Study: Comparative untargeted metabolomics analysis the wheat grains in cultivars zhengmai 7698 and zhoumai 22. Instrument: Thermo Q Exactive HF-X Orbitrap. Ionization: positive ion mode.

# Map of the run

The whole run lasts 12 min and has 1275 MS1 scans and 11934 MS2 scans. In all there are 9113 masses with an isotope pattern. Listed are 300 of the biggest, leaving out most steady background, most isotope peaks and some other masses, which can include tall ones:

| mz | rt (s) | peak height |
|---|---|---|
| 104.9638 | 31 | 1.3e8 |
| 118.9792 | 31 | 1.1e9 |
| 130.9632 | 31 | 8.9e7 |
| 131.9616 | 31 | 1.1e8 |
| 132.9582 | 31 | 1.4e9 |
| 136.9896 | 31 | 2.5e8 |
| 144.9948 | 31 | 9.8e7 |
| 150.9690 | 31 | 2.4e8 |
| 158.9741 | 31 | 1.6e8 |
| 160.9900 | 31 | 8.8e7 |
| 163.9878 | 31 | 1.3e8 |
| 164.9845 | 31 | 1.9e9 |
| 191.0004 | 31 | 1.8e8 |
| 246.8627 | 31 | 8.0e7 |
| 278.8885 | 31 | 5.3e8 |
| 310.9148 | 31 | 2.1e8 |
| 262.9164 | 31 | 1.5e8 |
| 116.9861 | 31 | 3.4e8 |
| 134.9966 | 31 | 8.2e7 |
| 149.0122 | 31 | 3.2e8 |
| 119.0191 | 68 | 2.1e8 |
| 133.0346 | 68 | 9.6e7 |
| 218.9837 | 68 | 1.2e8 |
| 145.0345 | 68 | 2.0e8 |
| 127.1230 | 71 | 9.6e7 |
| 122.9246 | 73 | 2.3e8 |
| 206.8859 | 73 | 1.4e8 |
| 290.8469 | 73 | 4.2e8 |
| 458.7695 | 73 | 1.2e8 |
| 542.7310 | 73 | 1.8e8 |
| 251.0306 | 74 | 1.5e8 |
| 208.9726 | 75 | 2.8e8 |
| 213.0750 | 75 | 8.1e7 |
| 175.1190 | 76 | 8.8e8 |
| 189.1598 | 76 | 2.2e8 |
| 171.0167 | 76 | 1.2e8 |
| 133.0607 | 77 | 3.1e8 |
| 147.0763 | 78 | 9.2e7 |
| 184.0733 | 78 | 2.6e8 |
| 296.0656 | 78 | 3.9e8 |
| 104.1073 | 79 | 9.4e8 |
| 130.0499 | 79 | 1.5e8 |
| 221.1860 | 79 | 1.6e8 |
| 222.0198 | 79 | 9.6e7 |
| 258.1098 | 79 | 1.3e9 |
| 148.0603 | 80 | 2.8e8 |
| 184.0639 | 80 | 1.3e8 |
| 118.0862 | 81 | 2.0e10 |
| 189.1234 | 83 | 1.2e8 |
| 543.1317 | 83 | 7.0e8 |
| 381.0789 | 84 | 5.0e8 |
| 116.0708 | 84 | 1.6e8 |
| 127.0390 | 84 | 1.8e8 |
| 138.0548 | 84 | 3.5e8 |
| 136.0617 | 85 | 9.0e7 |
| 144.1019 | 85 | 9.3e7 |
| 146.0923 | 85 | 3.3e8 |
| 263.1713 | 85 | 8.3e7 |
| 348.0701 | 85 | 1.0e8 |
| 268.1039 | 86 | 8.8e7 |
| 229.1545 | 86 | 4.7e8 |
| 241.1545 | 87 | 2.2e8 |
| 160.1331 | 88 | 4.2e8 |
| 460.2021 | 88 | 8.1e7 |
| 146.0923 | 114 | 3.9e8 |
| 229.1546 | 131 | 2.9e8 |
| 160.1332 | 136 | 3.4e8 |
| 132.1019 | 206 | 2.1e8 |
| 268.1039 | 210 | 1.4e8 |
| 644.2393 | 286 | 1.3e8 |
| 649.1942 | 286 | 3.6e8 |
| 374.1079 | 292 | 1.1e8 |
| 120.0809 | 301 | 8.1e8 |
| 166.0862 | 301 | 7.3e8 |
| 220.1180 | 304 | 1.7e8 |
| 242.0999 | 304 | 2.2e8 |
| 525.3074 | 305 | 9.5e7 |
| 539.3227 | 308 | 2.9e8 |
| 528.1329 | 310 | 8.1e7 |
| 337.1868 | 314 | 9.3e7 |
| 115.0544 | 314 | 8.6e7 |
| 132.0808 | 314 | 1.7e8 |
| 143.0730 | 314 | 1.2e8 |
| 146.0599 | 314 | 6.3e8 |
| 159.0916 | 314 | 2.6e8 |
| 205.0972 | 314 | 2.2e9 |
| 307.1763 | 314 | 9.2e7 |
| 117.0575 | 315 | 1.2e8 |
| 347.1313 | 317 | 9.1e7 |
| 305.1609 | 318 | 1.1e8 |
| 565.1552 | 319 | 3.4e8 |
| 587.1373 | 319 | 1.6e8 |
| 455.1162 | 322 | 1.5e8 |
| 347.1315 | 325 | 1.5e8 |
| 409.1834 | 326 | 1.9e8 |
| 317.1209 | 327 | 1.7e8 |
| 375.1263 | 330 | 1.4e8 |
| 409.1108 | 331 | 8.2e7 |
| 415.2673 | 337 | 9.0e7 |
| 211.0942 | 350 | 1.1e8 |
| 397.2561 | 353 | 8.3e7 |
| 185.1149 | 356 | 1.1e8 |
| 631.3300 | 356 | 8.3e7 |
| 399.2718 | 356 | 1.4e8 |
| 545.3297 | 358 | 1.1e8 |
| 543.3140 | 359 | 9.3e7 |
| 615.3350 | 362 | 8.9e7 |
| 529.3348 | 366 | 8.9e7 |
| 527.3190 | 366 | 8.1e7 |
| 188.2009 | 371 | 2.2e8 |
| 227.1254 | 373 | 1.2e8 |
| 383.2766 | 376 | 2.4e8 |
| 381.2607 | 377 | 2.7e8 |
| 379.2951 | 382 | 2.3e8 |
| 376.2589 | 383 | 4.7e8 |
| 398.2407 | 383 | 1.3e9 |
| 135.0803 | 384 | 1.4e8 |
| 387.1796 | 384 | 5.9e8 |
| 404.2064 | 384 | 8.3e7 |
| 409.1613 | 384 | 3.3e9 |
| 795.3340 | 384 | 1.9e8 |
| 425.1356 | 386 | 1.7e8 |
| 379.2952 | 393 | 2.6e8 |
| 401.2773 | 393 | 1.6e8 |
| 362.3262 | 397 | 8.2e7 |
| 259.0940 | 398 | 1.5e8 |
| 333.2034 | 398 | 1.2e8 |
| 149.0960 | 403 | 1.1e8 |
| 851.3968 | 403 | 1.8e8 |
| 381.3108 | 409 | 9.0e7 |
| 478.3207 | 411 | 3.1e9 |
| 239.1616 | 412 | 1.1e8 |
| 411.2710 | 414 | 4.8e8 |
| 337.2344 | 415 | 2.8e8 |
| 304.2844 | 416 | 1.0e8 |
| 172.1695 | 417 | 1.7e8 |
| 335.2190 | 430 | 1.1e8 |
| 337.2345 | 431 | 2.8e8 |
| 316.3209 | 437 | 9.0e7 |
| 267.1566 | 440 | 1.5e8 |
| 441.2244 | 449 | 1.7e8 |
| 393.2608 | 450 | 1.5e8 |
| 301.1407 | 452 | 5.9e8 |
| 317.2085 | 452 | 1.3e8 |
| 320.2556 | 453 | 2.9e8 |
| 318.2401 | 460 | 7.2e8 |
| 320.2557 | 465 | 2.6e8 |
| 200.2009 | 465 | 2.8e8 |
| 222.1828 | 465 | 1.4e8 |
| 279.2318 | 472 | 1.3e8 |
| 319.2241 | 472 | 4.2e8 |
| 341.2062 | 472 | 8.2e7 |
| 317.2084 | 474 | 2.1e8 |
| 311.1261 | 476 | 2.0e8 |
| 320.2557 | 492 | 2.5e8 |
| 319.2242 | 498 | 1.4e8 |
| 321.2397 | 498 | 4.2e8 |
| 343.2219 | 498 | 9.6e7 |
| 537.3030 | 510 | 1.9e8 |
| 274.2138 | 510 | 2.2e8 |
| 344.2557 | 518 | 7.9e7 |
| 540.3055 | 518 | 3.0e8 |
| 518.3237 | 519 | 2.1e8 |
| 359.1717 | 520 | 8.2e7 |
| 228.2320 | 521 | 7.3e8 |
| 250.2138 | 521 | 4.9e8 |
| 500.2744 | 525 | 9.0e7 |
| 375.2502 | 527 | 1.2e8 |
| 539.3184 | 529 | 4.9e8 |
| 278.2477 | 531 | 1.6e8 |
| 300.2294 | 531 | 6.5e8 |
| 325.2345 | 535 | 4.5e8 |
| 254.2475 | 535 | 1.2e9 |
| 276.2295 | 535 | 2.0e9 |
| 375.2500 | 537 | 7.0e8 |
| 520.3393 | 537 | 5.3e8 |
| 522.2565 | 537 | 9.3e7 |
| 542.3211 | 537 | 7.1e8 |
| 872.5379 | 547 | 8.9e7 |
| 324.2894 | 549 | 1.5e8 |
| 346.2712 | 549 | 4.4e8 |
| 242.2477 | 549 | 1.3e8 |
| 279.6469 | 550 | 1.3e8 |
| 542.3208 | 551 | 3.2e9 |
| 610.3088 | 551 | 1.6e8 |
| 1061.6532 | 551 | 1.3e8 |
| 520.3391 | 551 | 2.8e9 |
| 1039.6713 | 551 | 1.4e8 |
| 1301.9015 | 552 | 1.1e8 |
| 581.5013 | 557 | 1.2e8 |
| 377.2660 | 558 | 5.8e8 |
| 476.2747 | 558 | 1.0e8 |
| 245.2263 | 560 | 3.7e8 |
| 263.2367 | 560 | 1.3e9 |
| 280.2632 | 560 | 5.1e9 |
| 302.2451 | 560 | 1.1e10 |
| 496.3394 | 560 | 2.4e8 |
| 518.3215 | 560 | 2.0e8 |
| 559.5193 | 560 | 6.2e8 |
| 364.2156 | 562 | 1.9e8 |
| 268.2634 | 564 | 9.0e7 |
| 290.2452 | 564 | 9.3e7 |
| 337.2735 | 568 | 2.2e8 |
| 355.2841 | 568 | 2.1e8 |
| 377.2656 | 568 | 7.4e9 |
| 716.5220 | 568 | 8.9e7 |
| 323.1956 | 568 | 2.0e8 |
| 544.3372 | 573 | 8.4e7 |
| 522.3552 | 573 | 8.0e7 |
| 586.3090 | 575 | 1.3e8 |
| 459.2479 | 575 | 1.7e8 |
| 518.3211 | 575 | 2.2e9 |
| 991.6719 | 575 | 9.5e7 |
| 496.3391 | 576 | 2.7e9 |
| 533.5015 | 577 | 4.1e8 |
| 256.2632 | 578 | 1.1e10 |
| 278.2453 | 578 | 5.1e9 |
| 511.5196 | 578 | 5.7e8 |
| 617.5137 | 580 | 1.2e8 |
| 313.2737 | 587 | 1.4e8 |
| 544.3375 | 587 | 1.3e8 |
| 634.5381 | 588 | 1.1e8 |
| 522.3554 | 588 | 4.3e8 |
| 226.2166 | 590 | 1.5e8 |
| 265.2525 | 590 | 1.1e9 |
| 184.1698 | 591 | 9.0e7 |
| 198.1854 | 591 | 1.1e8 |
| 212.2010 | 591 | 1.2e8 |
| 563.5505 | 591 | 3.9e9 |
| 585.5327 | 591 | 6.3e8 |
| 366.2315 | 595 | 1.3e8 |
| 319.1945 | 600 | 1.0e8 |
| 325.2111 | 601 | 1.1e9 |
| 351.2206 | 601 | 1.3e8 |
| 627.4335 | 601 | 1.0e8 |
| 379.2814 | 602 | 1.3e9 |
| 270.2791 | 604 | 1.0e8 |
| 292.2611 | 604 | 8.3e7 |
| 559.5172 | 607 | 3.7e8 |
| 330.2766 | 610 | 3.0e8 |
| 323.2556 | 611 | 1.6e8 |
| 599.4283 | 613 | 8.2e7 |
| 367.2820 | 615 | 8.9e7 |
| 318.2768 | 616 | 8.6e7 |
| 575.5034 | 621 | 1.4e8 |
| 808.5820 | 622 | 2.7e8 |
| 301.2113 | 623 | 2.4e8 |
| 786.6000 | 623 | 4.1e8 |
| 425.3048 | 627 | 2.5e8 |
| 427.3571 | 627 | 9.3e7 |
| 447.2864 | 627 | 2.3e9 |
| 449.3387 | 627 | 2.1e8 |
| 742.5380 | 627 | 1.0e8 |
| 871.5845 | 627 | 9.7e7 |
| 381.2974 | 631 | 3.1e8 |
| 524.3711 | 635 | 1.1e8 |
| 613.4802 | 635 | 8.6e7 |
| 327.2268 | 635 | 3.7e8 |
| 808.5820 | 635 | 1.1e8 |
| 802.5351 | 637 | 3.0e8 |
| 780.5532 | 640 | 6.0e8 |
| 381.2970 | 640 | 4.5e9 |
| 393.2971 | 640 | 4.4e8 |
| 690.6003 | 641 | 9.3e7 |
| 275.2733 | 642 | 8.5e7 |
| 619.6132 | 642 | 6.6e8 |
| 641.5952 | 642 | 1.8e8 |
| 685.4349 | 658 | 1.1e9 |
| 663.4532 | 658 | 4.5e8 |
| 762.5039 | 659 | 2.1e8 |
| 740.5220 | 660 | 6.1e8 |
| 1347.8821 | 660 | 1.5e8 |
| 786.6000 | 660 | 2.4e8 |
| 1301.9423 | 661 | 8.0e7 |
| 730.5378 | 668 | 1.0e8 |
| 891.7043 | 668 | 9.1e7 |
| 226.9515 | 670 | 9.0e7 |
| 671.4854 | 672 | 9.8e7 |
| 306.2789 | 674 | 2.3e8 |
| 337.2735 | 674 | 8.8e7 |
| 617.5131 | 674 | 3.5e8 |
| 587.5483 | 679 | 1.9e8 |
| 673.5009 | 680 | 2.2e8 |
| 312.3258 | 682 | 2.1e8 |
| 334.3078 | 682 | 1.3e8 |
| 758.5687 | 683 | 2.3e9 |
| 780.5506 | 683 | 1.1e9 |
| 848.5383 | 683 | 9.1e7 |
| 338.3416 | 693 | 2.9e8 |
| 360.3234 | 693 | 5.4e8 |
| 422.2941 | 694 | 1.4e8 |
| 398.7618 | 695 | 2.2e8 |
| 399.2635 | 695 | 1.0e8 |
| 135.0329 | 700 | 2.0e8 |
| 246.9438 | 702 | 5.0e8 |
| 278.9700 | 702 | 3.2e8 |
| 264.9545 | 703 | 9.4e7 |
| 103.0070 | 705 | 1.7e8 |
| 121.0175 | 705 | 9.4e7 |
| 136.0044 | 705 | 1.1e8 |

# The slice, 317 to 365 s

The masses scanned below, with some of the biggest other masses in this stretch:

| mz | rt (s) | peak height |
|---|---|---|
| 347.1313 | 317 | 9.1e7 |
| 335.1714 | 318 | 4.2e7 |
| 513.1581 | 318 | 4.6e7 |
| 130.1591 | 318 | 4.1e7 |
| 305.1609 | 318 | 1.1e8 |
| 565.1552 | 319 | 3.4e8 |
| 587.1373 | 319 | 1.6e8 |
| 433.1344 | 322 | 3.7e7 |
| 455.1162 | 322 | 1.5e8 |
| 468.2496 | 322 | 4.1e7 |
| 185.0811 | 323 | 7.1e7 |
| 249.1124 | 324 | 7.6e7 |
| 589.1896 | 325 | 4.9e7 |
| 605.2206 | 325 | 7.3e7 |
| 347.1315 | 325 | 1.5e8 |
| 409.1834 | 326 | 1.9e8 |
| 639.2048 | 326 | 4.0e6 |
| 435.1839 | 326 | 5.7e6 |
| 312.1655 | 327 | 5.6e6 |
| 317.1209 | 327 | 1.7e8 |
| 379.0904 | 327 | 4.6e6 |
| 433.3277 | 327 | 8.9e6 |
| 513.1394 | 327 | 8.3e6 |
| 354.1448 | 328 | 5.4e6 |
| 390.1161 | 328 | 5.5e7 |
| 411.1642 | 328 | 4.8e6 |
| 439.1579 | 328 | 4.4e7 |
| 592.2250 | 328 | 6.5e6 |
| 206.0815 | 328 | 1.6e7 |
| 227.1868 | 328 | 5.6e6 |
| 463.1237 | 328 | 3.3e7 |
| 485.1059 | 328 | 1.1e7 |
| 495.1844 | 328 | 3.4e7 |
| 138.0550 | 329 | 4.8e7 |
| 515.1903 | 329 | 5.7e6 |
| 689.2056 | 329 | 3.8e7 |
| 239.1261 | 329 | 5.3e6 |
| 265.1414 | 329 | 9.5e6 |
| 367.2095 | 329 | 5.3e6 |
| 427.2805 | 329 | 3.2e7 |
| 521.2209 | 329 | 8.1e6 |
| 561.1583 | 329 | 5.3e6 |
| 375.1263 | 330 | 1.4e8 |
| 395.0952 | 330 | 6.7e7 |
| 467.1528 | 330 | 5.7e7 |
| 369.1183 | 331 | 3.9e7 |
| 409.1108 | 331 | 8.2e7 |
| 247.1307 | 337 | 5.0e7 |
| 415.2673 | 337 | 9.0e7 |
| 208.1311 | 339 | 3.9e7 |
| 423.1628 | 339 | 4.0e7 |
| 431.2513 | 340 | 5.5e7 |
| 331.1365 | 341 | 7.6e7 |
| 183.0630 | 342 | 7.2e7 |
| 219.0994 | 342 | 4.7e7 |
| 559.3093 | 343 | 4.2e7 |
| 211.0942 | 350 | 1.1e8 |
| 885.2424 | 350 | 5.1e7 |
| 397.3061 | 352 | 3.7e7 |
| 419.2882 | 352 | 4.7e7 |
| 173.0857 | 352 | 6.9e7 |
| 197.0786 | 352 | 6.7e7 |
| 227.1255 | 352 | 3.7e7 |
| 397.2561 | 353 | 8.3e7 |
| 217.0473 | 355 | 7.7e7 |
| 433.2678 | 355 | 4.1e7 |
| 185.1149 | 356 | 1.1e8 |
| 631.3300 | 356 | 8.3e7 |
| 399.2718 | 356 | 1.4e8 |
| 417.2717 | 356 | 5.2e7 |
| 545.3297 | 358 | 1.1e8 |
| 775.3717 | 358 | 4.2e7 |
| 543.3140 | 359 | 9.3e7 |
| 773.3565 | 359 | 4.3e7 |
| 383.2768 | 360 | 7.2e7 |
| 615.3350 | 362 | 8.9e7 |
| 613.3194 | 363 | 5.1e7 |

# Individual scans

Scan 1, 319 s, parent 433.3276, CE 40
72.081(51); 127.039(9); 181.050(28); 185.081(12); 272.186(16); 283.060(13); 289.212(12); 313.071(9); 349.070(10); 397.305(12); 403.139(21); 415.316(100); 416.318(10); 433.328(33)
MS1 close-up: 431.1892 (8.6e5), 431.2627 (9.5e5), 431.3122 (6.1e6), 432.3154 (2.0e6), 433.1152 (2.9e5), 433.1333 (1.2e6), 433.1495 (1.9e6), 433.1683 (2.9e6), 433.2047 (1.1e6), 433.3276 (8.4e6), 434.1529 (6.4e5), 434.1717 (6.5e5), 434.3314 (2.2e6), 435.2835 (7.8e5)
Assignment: C22H45N2O6+ fits the precursor's mass; [M+H]+ of C22H44N2O6. Structure not assigned.
Assigned peaks: 72.081: C4H10N+; 127.039: C6H7O3+; 181.050: C9H9O4+; 185.081: C9H13O4+; 272.186: C14H26NO4+; 415.316: C22H43N2O5+; 433.328: C22H45N2O6+ precursor

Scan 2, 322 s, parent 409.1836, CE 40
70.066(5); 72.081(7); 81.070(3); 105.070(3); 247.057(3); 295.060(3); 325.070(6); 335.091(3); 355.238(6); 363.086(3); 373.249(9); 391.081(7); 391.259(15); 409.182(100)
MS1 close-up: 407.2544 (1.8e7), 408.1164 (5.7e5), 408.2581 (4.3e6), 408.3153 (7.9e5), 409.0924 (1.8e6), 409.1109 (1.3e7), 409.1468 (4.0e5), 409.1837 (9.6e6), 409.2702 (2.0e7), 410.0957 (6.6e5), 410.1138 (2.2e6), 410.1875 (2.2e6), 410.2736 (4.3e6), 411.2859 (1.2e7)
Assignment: By mass alone: 105.070 C8H9+, 81.070 C6H9+, 72.081 C4H10N+, 70.066 C4H8N+. Commonly read as 70.066 (proline immonium), though other structures fit. The spectrum may be mixed.

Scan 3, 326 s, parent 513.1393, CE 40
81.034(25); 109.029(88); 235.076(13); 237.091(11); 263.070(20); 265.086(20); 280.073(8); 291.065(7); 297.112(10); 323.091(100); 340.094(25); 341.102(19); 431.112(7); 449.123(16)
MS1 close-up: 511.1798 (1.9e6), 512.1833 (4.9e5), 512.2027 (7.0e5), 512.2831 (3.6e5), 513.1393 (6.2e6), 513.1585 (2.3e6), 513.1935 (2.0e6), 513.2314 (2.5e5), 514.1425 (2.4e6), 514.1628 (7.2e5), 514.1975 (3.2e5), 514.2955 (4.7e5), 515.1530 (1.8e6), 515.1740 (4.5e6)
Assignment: Ion formula probably C26H25O11+. Confidence 0.77.
Assigned peaks: 81.034: C5H5O+; 109.029: C6H5O2+; 235.076: C16H11O2+; 237.091: C16H13O2+; 263.070: C17H11O3+; 265.086: C17H13O3+; 291.065: C18H11O4+; 297.112: C18H17O4+; 323.091: C19H15O5+; 340.094: C19H16O6+•; 341.102: C19H17O6+; 431.112: C25H19O7+; 449.123: C25H21O8+

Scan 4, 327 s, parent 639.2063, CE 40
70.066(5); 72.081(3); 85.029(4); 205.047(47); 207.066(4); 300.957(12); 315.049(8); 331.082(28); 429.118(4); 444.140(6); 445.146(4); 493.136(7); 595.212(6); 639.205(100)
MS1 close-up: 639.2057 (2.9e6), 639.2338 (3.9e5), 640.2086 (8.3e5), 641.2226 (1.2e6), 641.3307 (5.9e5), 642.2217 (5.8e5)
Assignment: By mass alone: 85.029 C4H5O2+, 72.081 C4H10N+, 70.066 C4H8N+.

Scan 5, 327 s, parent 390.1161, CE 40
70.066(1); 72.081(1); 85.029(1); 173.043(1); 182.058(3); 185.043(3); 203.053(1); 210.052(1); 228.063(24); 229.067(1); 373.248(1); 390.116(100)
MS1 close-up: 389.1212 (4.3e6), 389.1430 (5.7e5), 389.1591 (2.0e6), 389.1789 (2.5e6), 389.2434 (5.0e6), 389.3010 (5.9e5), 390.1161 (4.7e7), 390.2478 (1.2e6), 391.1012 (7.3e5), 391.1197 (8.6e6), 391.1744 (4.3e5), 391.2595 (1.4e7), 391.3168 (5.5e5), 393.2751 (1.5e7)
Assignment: Ion C17H21NNaO8+, likely [M+Na]+ of C17H21NO8; structure open. Confidence 0.99. Likely class: Indoles and derivatives.
Possible structures for C17H21NO8 [M+Na]+ (probability): O=C(O)C(Cc1c[nH]c2ccccc12)OC1OC(CO)C(O)C(O)C1O (in silico): 0.17; other: 0.83
Assigned peaks: 182.058: C10H9NNaO+; 185.043: C6H10NaO5+; 203.053: C6H12NaO6+; 210.052: C11H9NNaO2+; 228.063: C11H11NNaO3+; 390.116: C17H21NNaO8+ precursor

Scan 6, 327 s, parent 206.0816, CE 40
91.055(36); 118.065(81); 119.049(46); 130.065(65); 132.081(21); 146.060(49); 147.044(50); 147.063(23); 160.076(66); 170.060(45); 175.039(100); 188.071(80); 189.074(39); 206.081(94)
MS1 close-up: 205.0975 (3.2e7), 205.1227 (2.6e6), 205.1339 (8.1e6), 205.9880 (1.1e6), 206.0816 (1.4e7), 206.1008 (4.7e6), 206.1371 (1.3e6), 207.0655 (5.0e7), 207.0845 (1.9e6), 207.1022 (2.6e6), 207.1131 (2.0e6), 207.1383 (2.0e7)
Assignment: Tentatively Indolelactic acid, O=C(O)C(O)Cc1c[nH]c2ccccc12 (C11H11NO3, [M+H]+). Confidence 0.58.
Possible structures for C11H11NO3 [M+H]+ (probability): Indolelactic acid, O=C(O)C(O)Cc1c[nH]c2ccccc12: 0.58; other: 0.42
Assigned peaks: 91.055: C7H7+; 118.065: C8H8N+; 119.049: C8H7O+; 130.065: C9H8N+; 132.081: C9H10N+; 146.060: C9H8NO+; 147.044: C9H7O2+; 160.076: C10H10NO+; 170.060: C11H8NO+; 175.039: C10H7O3+; 188.071: C11H10NO2+; 206.081: C11H12NO3+ precursor

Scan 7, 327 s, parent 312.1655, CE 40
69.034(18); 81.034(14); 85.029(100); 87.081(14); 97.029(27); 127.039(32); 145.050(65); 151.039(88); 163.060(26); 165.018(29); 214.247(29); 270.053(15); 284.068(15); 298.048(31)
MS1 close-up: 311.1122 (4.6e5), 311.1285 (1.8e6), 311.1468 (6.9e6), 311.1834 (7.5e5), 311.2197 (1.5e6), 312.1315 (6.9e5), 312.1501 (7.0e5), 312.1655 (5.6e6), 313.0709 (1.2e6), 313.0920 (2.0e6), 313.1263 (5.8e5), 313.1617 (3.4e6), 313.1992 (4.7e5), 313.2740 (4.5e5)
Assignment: Ion C12H26NO8+, likely [M+NH4]+ of C12H22O8; structure open. Confidence 0.95.
Assigned peaks: 69.034: C4H5O+; 81.034: C5H5O+; 85.029: C4H5O2+; 87.081: C5H11O+; 97.029: C5H5O2+; 127.039: C6H7O3+; 145.050: C6H9O4+; 151.039: C8H7O3+; 163.060: C6H11O5+; 165.018: C8H5O4+

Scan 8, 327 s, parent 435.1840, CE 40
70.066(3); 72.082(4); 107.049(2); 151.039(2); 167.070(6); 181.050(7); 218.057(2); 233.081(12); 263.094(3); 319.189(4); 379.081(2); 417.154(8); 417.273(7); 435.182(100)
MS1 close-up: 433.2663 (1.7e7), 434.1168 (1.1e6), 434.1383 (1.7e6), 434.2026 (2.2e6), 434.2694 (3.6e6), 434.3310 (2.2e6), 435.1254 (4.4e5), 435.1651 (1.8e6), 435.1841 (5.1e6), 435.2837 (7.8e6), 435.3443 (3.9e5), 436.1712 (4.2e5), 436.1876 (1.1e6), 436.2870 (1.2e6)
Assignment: By mass alone: 72.082 C4H10N+, 70.066 C4H8N+. Commonly read as 70.066 (proline immonium), though other structures fit. The spectrum may be mixed.

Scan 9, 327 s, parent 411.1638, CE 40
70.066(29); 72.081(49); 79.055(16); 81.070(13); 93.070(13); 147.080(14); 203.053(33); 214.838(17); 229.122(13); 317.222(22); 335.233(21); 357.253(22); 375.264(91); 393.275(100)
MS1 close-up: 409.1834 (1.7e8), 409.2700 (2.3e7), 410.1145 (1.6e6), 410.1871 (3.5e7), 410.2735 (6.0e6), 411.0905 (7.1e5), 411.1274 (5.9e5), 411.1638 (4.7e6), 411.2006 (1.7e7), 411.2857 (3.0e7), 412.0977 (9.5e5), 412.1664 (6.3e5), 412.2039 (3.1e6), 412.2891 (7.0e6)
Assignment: By mass alone: 93.070 C7H9+, 81.070 C6H9+, 79.055 C6H7+, 72.081 C4H10N+, 70.066 C4H8N+. Commonly read as 70.066 (proline immonium), though other structures fit. The spectrum may be mixed.

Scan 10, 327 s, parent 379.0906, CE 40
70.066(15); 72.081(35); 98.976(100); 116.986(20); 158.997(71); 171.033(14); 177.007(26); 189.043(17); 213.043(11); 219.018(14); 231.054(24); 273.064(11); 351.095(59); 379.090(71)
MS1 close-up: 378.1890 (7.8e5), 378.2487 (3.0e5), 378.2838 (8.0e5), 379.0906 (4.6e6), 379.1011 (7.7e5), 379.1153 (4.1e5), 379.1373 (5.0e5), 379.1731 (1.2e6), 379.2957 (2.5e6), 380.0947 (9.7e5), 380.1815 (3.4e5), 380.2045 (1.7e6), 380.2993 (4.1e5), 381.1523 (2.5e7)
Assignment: By mass alone: 72.081 C4H10N+, 70.066 C4H8N+. The spectrum may be mixed.

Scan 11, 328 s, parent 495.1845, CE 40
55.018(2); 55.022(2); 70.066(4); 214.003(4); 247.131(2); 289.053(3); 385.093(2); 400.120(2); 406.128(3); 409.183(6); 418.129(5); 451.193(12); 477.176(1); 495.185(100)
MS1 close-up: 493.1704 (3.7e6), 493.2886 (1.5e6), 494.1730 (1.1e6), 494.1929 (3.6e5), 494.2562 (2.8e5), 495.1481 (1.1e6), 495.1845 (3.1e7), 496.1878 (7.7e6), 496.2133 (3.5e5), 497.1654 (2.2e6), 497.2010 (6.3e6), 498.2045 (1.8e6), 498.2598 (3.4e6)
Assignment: Losses from the precursor: H2O to 477.176. By mass alone: 70.066 C4H8N+, 55.018 C3H3O+. Commonly read as 70.066 (proline immonium), though other structures fit.

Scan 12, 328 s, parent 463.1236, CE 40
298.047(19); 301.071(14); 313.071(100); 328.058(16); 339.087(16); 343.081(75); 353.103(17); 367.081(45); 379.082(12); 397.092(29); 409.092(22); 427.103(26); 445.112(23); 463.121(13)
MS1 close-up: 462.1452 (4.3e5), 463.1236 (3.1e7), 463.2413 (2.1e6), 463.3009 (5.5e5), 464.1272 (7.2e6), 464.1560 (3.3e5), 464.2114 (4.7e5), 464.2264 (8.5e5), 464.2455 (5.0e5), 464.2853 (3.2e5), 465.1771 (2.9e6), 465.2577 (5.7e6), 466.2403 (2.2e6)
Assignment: Neutral formula C22H22O11 ([M+H]+); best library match Isoscoparin, SMILES COc1cc(-c2cc(=O)c3c(O)c(C4OC(CO)C(O)C(O)C4O)c(O)cc3o2)ccc1O.
Assigned peaks: 298.047: C16H10O6+•; 301.071: C16H13O6+; 313.071: C17H13O6+; 328.058: C17H12O7+•; 339.087: C19H15O6+; 343.081: C18H15O7+; 353.103: C20H17O6+; 367.081: C20H15O7+; 379.082: C21H15O7+; 397.092: C21H17O8+; 409.092: C22H17O8+; 427.103: C22H19O9+; 463.121: C22H23O11+ precursor

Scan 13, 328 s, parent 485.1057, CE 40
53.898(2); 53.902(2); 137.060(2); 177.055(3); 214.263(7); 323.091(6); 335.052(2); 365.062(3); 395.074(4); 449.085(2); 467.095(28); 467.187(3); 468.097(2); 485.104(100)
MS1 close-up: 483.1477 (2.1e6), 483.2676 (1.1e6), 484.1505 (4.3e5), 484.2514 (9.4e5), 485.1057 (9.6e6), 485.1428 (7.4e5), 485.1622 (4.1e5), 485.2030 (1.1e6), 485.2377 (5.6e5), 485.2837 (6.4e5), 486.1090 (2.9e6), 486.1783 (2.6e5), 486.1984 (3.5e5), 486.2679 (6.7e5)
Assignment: Elutes with scan 12, and the two masses fit one molecule, C22H22O11, as [M+H]+ there and [M+Na]+ here. Without that clue: No annotation.

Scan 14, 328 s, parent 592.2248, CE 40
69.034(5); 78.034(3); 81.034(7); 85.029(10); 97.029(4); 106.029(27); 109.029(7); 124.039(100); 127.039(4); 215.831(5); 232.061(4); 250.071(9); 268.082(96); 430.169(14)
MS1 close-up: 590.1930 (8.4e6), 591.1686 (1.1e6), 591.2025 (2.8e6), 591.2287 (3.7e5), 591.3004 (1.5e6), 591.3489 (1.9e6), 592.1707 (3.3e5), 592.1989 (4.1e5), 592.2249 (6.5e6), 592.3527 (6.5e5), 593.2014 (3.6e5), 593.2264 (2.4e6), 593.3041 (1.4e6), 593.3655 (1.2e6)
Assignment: Tentative formulas, best first: C29H33F3N3O7+ 0.61; C25H38NO15+ 0.31. If right, neutral C29H32F3N3O7, [M+H]+. Under C29H33F3N3O7+: fragments: 430.169 C20H26F2NO7+, 268.082 C12H14NO6+, 250.071 C12H12NO5+, 127.039 C6H7O3+, 124.039 C6H6NO2+, 106.029 C6H4NO+, 97.029 C5H5O2+, 85.029 C4H5O2+, 69.034 C4H5O+.

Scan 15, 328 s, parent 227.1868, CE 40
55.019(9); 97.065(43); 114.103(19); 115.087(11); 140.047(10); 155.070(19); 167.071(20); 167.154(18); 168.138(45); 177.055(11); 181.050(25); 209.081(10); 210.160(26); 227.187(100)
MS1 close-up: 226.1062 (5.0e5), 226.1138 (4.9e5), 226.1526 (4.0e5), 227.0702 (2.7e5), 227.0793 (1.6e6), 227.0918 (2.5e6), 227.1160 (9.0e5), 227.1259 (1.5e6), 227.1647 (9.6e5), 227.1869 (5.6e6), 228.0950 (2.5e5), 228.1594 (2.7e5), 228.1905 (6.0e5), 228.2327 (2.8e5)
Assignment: Ion C11H23N4O+, likely [M+H]+ of C11H22N4O; structure open. Confidence 0.78. The spectrum may be mixed.
Assigned peaks: 55.019: C3H3O+; 97.065: C6H9O+; 114.103: C5H12N3+; 115.087: C5H11N2O+; 167.154: C10H19N2+; 168.138: C10H18NO+; 210.160: C11H20N3O+; 227.187: C11H23N4O+ precursor

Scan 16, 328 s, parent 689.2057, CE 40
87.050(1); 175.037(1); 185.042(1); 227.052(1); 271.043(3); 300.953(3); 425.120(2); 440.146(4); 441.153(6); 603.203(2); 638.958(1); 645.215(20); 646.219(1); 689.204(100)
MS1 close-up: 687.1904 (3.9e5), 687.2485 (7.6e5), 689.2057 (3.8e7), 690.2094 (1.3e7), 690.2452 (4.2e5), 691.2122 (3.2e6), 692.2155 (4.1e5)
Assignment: Ion C31H38NaO16+, likely [M+Na]+ of C31H38O16; structure open. Confidence 0.96.
Assigned peaks: 185.042: C6H10NaO5+; 271.043: C9H12NaO8+; 441.153: C22H26NaO8+; 645.215: C30H38NaO14+; 689.204: C31H38NaO16+ precursor

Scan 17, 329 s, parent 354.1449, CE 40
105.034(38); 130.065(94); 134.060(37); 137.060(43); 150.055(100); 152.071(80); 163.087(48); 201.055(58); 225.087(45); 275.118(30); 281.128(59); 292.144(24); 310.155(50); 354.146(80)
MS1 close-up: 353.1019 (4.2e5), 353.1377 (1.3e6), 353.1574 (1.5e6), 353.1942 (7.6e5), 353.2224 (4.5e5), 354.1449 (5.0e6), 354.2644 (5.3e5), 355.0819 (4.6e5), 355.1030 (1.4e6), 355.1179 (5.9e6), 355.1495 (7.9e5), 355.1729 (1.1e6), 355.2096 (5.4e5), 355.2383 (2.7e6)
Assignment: Ion C19H20N3O4+, likely [M+H]+ of C19H19N3O4; structure open. Confidence 0.90.
Possible structures for C19H19N3O4 [M+H]+ (probability): Cc1ncc(CO)c(C2NC(C(=O)O)Cc3c2[nH]c2ccccc32)c1O: 0.44; Cc1ncc(CO)c(C=NC(Cc2c[nH]c3ccccc23)C(=O)O)c1O: 0.05; other: 0.51
Assigned peaks: 105.034: C7H5O+; 130.065: C9H8N+; 134.060: C8H8NO+; 137.060: C8H9O2+; 150.055: C8H8NO2+; 152.071: C8H10NO2+; 163.087: C9H11N2O+; 201.055: C12H9O3+; 225.087: C10H13N2O4+; 275.118: C18H15N2O+; 281.128: C17H17N2O2+; 292.144: C18H18N3O+; 310.155: C18H20N3O2+; 354.146: C19H20N3O4+ precursor

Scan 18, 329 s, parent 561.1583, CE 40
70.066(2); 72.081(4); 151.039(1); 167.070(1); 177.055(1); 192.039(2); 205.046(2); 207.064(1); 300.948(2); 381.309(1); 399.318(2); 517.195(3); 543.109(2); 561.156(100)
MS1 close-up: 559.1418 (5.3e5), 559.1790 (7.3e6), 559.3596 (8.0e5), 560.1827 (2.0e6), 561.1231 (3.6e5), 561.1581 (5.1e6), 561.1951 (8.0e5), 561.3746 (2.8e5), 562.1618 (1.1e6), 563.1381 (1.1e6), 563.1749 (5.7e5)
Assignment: By mass alone: 72.081 C4H10N+, 70.066 C4H8N+. Commonly read as 70.066 (proline immonium), though other structures fit.

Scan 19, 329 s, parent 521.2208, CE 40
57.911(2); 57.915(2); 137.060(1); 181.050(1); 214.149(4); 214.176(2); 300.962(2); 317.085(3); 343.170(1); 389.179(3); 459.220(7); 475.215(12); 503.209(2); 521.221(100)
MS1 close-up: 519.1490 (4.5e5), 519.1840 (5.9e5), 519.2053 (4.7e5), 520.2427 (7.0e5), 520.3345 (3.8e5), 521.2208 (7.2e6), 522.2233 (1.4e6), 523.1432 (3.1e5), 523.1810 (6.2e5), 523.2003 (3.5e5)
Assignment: Ion C21H38NaO13+, likely [M+Na]+ of C21H38O13; structure open. Confidence 0.87.
Assigned peaks: 137.060: C8H9O2+; 181.050: C9H9O4+; 317.085: C11H18NaO9+; 389.179: C16H30NaO9+; 459.220: C20H36NaO10+; 475.215: C20H36NaO11+; 521.221: C21H38NaO13+ precursor

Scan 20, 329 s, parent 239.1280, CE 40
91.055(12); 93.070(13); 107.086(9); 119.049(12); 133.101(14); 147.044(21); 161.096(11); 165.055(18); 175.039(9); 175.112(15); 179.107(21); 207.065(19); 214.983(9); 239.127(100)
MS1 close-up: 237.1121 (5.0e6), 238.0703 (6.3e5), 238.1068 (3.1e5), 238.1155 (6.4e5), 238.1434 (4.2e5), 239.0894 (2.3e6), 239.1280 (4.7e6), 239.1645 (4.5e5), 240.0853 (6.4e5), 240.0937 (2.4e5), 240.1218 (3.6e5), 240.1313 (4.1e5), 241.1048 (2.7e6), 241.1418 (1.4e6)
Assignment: Losses from the precursor: C2H4O2 to 179.107, CH2O2 + H2O to 175.112, C5H8O4 to 107.086, C6H10O4 to 93.070. By mass alone: 133.101 C10H13+, 107.086 C8H11+, 93.070 C7H9+, 91.055 C7H7+. Commonly read as 91.055 (benzyl or tropylium), though other structures fit.

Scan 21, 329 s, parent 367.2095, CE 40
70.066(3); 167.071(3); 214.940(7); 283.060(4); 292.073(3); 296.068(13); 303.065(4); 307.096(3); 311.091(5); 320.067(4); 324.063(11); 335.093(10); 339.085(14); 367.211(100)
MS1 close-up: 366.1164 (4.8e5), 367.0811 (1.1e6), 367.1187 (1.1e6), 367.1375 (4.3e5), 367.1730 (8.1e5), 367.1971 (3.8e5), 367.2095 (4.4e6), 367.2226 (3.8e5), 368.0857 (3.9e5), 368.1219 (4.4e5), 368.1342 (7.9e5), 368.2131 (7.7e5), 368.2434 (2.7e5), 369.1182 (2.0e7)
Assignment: By mass alone: 70.066 C4H8N+. Commonly read as 70.066 (proline immonium), though other structures fit.

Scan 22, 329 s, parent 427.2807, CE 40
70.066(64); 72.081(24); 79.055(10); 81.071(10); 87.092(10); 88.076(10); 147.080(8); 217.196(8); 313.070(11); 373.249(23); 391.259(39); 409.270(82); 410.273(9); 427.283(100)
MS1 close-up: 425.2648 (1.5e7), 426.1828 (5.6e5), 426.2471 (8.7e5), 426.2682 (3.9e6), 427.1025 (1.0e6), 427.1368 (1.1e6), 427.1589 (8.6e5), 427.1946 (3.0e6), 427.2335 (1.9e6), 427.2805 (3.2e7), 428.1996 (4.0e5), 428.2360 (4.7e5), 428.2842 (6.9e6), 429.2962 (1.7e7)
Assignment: Ion C22H39N2O6+, likely [M+H]+ of C22H38N2O6; structure open. Confidence 0.77.
Assigned peaks: 70.066: C4H8N+; 72.081: C4H10N+; 79.055: C6H7+; 81.071: C6H9+; 87.092: C4H11N2+; 88.076: C4H10NO+; 147.080: C10H11O+; 217.196: C16H25+; 373.249: C22H33N2O3+; 391.259: C22H35N2O4+; 409.270: C22H37N2O5+; 427.283: C22H39N2O6+ precursor

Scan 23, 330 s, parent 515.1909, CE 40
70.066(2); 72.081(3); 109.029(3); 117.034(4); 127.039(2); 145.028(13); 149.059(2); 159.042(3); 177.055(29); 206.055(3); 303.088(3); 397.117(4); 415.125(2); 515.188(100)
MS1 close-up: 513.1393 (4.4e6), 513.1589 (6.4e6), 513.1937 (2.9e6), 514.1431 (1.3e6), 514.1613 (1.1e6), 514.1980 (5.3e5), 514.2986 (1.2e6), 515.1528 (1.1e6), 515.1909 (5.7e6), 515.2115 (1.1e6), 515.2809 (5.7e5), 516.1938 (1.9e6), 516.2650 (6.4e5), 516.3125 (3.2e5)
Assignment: By mass alone: 127.039 C6H7O3+, 109.029 C6H5O2+, 72.081 C4H10N+, 70.066 C4H8N+.

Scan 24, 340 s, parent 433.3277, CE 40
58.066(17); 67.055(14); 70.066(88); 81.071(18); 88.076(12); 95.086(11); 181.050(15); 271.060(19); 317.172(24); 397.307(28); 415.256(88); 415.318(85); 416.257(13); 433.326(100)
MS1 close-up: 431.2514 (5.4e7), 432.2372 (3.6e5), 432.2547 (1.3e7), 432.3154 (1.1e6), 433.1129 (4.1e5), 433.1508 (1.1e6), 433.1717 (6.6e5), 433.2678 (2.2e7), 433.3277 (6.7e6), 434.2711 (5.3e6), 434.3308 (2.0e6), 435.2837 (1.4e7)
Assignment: Losses from the precursor: H2O to 415.318, 2 H2O to 397.307. By mass alone: 95.086 C7H11+, 88.076 C4H10NO+, 81.071 C6H9+, 70.066 C4H8N+, 67.055 C5H7+, 58.066 C3H8N+. Commonly read as 70.066 (proline immonium), though other structures fit. The spectrum may be mixed.

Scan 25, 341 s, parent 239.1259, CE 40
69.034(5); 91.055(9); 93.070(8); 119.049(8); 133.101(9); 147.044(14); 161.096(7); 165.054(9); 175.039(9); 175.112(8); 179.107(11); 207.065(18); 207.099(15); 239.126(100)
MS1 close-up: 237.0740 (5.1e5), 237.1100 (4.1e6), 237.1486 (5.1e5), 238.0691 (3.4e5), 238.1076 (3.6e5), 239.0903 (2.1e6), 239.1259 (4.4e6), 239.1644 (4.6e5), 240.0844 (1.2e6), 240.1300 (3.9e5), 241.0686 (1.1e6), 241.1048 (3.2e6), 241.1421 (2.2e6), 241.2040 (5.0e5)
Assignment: Ion formula probably C11H20NaO4+. This ion alone may not settle the call. Confidence 0.61.
Assigned peaks: 69.034: C4H5O+; 91.055: C7H7+; 93.070: C7H9+; 119.049: C8H7O+; 133.101: C10H13+; 161.096: C11H13O+; 179.107: C11H15O2+; 207.099: C10H16NaO3+; 239.126: C11H20NaO4+ precursor

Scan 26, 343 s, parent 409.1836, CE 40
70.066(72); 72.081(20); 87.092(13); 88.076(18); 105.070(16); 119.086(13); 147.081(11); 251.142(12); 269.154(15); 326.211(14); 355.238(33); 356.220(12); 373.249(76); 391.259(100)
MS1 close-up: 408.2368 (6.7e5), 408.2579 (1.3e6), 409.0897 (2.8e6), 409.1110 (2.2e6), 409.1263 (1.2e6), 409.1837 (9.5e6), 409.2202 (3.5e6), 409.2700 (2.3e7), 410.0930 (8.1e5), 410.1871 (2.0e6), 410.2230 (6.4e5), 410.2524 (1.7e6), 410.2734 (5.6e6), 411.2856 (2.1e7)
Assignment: By mass alone: 119.086 C9H11+, 105.070 C8H9+, 88.076 C4H10NO+, 87.092 C4H11N2+, 72.081 C4H10N+, 70.066 C4H8N+. Commonly read as 70.066 (proline immonium), though other structures fit. The spectrum may be mixed.

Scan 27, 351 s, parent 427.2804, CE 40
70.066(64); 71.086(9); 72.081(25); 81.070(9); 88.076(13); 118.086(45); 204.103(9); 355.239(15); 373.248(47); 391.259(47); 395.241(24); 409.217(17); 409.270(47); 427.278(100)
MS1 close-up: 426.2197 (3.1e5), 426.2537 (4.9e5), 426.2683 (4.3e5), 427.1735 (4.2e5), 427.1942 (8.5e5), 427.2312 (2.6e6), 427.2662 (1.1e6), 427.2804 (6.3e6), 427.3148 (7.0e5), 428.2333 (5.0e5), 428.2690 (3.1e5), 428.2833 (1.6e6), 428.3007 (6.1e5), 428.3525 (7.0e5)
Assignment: Ion formula probably C22H39N2O6+. Confidence 0.50.
Assigned peaks: 70.066: C4H8N+; 71.086: C5H11+; 72.081: C4H10N+; 81.070: C6H9+; 88.076: C4H10NO+; 118.086: C5H12NO2+; 204.103: C12H14NO2+; 355.239: C22H31N2O2+; 391.259: C22H35N2O4+; 409.270: C22H37N2O5+; 427.278: C22H39N2O6+ precursor

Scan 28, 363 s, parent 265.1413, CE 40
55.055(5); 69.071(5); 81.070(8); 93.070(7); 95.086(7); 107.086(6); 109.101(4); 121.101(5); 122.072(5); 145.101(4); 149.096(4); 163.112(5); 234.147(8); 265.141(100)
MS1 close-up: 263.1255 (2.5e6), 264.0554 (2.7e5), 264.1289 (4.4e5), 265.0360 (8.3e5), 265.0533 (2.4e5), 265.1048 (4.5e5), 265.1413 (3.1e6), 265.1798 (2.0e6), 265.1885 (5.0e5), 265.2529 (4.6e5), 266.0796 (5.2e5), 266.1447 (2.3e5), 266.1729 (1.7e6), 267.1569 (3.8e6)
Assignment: Ion C13H22NaO4+, likely [M+Na]+ of C13H22O4; structure open. Confidence 0.73. The spectrum may be mixed.
Assigned peaks: 55.055: C4H7+; 69.071: C5H9+; 81.070: C6H9+; 93.070: C7H9+; 95.086: C7H11+; 107.086: C8H11+; 109.101: C8H13+; 121.101: C9H13+; 145.101: C11H13+; 149.096: C10H13O+; 163.112: C11H15O+; 265.141: C13H22NaO4+ precursor

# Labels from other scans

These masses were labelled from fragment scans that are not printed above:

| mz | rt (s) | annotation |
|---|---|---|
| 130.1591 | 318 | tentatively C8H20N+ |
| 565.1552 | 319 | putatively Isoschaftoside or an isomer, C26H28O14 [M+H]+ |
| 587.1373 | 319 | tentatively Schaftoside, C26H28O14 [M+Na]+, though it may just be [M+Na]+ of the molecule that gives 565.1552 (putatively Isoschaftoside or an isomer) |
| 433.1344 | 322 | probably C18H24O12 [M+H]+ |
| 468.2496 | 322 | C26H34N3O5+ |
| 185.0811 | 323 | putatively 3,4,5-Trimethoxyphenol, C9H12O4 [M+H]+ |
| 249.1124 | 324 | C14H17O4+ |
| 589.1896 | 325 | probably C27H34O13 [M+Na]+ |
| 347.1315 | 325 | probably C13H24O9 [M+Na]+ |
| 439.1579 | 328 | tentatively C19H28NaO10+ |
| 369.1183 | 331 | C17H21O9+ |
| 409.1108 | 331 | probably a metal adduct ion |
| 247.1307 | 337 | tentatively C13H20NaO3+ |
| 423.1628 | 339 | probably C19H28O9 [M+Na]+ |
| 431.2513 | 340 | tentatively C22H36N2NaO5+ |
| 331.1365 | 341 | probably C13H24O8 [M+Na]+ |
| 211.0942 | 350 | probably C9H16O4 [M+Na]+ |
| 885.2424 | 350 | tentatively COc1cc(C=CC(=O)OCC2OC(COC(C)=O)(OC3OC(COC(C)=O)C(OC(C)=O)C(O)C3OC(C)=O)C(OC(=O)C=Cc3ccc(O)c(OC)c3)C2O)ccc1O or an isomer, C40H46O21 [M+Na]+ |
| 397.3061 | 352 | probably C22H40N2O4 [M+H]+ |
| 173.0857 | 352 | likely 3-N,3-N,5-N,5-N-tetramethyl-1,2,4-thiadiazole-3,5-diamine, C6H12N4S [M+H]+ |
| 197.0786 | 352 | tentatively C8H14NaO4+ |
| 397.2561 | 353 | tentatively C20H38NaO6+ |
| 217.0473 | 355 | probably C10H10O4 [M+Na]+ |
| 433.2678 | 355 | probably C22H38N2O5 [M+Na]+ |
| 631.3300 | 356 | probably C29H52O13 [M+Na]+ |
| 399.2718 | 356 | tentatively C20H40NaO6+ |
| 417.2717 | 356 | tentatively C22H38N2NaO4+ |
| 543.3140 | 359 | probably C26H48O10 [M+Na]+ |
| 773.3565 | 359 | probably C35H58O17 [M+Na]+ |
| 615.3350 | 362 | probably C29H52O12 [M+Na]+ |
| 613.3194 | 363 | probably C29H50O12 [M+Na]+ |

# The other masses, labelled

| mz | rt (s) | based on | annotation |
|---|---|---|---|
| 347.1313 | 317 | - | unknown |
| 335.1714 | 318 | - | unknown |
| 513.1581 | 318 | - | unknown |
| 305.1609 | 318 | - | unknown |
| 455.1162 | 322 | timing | probably [M+Na]+ of the molecule that gives 433.1344 (C18H24O12) |
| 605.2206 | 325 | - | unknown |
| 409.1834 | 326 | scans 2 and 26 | unknown |
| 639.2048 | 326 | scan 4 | unknown |
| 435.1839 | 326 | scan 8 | unknown |
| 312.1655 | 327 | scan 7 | probably C12H22O8 [M+NH4]+ |
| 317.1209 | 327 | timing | probably [M+Na]+ of the molecule that gives 312.1655 (C12H22O8) |
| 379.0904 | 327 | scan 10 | unknown |
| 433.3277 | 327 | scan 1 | probably C22H44N2O6 [M+H]+ |
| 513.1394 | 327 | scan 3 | tentatively C26H25O11+ |
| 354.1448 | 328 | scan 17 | probably C19H19N3O4 [M+H]+ |
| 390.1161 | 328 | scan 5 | probably C17H21NO8 [M+Na]+ |
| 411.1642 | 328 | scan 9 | unknown |
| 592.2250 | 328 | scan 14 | unknown |
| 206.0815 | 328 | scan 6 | tentatively Indolelactic acid, C11H11NO3 [M+H]+ |
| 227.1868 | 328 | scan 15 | probably C11H22N4O [M+H]+ (the spectrum may be mixed) |
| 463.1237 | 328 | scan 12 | putatively Isoscoparin, C22H22O11 [M+H]+ |
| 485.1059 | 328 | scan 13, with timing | probably [M+Na]+ of the molecule that gives 463.1237 (putatively Isoscoparin) |
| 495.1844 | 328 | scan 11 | unknown |
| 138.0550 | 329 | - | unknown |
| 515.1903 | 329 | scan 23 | unknown |
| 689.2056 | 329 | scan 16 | probably C31H38O16 [M+Na]+ |
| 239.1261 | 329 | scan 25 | tentatively C11H20NaO4+ |
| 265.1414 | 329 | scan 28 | probably C13H22O4 [M+Na]+ (the spectrum may be mixed) |
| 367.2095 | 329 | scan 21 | unknown |
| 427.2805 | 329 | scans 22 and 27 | probably C22H38N2O6 [M+H]+ |
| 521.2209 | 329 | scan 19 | probably C21H38O13 [M+Na]+ |
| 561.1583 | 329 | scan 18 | unknown |
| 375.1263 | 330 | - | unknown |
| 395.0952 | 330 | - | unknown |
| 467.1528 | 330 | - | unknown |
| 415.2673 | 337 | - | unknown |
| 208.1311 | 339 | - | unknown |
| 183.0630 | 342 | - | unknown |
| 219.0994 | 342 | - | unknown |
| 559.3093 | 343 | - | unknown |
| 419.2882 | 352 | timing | probably [M+Na]+ of the molecule that gives 397.3061 (C22H40N2O4) |
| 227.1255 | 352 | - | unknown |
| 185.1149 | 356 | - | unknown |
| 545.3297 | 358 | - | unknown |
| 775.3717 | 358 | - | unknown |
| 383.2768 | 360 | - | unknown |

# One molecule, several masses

- At 322 s, 2 masses probably come from one molecule, C18H24O12: 433.1344 [M+H]+ and 455.1162 [M+Na]+.
- At 327 s, 2 masses probably come from one molecule, C12H22O8: 312.1655 [M+NH4]+ and 317.1209 [M+Na]+.
- At 328 s, 2 masses probably come from one molecule, putatively Isoscoparin (C22H22O11): 463.1237 [M+H]+ and 485.1059 [M+Na]+.
- At 352 s, 2 masses probably come from one molecule, C22H40N2O4: 397.3061 [M+H]+ and 419.2882 [M+Na]+.